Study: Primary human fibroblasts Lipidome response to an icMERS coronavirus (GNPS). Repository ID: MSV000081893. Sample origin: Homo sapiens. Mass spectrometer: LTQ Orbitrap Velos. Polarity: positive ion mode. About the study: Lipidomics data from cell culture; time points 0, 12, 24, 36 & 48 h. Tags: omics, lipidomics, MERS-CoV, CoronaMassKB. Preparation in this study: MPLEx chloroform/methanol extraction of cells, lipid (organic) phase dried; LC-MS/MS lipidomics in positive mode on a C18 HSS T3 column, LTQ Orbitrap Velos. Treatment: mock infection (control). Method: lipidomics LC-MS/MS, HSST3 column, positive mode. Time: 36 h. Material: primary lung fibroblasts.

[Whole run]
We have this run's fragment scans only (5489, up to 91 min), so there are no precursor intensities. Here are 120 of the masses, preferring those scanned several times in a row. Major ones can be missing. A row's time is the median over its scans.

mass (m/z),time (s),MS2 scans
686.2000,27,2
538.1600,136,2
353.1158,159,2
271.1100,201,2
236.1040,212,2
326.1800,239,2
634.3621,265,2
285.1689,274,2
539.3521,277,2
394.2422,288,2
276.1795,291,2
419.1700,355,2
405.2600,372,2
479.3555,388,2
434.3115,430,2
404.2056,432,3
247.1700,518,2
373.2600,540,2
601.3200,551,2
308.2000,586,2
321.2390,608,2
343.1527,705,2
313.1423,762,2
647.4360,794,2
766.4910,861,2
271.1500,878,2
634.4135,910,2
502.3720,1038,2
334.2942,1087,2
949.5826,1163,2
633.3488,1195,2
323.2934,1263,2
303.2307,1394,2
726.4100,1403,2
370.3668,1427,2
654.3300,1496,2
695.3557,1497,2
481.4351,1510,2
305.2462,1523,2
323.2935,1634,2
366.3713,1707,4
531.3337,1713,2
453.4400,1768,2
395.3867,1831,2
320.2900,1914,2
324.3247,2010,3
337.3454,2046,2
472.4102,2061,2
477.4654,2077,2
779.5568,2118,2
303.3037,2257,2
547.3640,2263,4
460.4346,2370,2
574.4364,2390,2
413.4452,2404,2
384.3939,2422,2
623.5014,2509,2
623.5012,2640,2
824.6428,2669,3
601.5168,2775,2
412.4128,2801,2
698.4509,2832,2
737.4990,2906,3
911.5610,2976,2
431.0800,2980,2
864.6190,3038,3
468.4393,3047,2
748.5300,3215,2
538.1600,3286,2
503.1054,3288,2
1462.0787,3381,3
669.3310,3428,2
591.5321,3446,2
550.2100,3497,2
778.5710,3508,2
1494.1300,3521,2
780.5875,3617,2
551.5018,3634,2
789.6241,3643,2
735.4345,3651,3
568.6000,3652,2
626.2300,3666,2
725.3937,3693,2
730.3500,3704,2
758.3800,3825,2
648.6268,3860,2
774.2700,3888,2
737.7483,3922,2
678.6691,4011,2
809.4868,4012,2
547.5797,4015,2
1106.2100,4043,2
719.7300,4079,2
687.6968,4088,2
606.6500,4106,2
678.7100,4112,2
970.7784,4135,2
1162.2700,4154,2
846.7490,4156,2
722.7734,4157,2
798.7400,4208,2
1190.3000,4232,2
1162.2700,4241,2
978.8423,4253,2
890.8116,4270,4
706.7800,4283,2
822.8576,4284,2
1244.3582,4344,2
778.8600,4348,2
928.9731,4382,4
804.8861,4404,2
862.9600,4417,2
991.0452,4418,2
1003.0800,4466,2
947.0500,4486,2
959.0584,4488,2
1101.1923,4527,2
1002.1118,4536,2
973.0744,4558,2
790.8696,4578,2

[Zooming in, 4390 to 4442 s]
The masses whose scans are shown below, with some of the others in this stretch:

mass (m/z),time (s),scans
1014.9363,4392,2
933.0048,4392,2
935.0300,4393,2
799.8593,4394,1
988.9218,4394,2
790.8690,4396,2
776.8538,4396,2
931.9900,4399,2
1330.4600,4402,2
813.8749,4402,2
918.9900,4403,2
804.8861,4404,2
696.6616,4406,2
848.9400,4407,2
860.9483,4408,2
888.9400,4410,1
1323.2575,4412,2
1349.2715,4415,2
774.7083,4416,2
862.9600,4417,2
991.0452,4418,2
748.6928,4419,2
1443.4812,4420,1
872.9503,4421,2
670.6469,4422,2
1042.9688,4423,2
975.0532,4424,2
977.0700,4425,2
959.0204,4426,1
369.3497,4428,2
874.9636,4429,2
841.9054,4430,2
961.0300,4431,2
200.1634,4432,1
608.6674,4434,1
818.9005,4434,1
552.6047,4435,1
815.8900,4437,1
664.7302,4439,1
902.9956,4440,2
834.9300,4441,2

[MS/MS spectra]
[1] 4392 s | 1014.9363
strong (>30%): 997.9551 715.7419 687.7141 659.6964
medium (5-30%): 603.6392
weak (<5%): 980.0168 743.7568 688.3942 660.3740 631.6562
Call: Best ion formula, uncertain: C65H124NO6+.

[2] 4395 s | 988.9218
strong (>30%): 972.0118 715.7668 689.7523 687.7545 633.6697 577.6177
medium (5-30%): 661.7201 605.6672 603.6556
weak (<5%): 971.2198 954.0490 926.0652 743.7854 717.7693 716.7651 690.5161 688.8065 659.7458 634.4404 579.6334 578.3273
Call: Best ion formula, uncertain: C63H122NO6+.

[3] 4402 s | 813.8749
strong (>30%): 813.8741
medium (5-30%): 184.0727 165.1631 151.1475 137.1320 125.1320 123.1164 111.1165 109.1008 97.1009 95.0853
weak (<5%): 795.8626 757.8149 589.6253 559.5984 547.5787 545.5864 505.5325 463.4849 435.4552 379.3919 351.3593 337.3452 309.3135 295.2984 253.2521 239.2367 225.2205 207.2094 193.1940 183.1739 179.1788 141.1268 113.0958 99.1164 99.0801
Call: By mass alone: 165.1631 C12H21+, 151.1475 C11H19+, 137.1320 C10H17+, 125.1320 C9H17+, 123.1164 C9H15+, 111.1165 C8H15+, 109.1008 C8H13+, 99.1164 C7H15+, 97.1009 C7H13+, 95.0853 C7H11+.

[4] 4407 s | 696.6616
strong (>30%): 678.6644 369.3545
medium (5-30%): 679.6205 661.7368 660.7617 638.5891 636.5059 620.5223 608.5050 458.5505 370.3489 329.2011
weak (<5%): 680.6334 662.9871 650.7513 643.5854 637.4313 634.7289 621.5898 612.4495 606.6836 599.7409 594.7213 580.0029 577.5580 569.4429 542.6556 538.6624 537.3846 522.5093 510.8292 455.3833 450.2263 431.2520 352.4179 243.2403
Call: Best ion formula, uncertain: C47H86NO2+.

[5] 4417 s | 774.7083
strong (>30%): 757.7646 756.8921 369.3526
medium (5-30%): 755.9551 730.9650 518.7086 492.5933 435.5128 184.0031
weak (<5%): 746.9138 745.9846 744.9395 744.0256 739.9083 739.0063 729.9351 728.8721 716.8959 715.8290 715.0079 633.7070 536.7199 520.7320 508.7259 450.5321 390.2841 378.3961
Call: Likely the lipid CE 26:4 (C53H88O2, [M+NH4]+).

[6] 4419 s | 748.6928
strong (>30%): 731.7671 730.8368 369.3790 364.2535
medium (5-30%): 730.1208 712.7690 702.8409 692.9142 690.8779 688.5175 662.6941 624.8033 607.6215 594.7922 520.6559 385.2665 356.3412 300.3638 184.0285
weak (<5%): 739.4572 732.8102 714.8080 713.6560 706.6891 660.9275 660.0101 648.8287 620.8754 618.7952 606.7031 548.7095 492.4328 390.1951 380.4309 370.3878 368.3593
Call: Best ion formula, uncertain: C51H90NO2+. This scan alone may not settle the call.

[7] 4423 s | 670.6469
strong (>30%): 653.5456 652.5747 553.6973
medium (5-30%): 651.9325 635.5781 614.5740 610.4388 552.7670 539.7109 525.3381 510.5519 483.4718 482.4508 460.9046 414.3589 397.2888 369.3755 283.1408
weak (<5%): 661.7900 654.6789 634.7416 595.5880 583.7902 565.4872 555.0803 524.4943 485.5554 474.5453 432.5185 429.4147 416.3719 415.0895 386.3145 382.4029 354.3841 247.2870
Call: Best ion formula, uncertain: C45H84NO2+. This scan alone may not settle the call.

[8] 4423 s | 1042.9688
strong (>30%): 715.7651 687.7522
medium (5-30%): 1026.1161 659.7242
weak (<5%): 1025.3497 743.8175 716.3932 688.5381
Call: Best ion formula, uncertain: C67H128NO6+.

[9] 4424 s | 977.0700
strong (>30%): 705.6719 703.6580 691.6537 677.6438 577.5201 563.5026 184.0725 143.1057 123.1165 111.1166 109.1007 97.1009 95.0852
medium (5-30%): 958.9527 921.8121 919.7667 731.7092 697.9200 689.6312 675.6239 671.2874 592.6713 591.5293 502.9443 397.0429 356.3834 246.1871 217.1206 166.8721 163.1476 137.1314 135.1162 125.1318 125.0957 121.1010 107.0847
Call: By mass alone: 163.1476 C12H19+, 137.1314 C10H17+, 135.1162 C10H15+, 125.1318 C9H17+, 123.1165 C9H15+, 121.1010 C9H13+, 111.1166 C8H15+, 109.1007 C8H13+, 107.0847 C8H11+, 97.1009 C7H13+, 95.0852 C7H11+.

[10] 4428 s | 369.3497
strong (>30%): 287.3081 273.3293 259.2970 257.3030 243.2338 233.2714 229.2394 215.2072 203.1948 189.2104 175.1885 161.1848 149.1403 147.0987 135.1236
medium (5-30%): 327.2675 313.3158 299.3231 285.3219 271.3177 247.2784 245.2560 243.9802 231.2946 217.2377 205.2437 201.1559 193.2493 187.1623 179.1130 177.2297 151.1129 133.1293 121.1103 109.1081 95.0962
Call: Composition C27H45+; not identified further. This scan alone may not settle the call. Some main peaks are unassigned, so the spectrum may be mixed.

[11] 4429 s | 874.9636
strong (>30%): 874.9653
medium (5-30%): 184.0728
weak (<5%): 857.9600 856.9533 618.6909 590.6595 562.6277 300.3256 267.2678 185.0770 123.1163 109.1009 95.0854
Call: Precursor loses H2O to 856.9533. By mass alone: 123.1163 C9H15+, 109.1009 C8H13+.

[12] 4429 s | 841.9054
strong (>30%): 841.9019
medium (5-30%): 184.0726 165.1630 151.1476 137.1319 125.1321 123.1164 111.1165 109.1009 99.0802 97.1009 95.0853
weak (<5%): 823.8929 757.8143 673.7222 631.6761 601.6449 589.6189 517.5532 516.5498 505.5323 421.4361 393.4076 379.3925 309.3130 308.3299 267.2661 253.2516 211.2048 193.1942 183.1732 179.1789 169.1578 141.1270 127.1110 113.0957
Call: Precursor loses H2O to 823.8929. By mass alone: 165.1630 C12H21+, 151.1476 C11H19+, 137.1319 C10H17+, 125.1321 C9H17+, 123.1164 C9H15+, 111.1165 C8H15+, 109.1009 C8H13+, 97.1009 C7H13+, 95.0853 C7H11+.

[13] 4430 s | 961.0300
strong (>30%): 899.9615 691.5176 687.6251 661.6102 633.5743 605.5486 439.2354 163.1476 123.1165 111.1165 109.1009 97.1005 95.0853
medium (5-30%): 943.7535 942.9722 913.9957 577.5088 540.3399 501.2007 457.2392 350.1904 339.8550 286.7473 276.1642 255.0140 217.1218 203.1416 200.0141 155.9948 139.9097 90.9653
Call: By mass alone: 163.1476 C12H19+, 123.1165 C9H15+, 111.1165 C8H15+, 109.1009 C8H13+, 97.1005 C7H13+, 95.0853 C7H11+.

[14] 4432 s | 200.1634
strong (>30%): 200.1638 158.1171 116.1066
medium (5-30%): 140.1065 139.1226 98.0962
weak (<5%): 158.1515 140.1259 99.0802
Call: Likely formula C11H21NO2 ([M+H]+, ion C11H22NO2+).
Peak formulas, by exact mass: 98.0962 C6H12N+ (loss of C5H10O2) | 116.1066 C6H14NO+ (loss of C5H8O) | 140.1065 C8H14NO+ (loss of C3H8O) | 158.1171 C8H16NO2+ (loss of C3H6) | 200.1638 precursor

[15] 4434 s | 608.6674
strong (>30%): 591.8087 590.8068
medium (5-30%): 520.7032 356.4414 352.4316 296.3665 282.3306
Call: Best ion formula, uncertain: C41H86NO+. This scan alone may not settle the call.

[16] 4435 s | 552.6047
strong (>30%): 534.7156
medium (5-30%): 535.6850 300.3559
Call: Likely inorganic or metal-containing ion.

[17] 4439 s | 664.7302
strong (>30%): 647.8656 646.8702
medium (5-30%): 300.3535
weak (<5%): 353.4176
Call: Likely inorganic or metal-containing ion. This scan alone may not settle the call.

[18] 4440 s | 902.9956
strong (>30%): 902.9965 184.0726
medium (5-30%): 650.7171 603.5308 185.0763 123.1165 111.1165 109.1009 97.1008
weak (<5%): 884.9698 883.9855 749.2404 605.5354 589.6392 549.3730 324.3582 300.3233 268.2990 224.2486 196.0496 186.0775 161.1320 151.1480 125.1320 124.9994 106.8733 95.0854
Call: By mass alone: 123.1165 C9H15+, 111.1165 C8H15+, 109.1009 C8H13+, 97.1008 C7H13+.

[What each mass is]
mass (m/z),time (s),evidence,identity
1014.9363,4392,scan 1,tentatively C65H124NO6+
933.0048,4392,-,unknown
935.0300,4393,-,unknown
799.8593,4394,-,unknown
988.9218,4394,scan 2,tentatively C63H122NO6+
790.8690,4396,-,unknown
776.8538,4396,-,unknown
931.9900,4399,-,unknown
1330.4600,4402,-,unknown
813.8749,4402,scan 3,unknown
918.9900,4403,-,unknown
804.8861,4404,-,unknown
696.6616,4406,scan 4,tentatively C47H86NO2+
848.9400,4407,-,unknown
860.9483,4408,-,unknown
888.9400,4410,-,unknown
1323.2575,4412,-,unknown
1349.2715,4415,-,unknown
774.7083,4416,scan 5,"likely CE 26:4, C53H88O2 [M+NH4]+"
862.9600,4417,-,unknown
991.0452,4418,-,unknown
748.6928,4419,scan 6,tentatively C51H90NO2+
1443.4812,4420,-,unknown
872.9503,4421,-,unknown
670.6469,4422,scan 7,tentatively C45H84NO2+
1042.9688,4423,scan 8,tentatively C67H128NO6+
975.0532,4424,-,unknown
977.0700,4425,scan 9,unknown
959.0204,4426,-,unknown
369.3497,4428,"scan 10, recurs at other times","probably C27H45+ (the spectrum may be mixed) (perhaps background, or a peak's tail)"
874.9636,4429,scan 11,unknown
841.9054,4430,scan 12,unknown
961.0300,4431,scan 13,unknown
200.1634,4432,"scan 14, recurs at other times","probably C11H21NO2 [M+H]+ (perhaps background, or a peak's tail)"
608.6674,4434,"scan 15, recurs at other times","tentatively C41H86NO+ (perhaps background, or a peak's tail)"
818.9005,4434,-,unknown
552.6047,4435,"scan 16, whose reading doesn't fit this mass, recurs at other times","unknown (perhaps background, or a peak's tail)"
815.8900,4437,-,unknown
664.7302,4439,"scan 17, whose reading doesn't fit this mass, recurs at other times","unknown (perhaps background, or a peak's tail)"
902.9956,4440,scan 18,unknown
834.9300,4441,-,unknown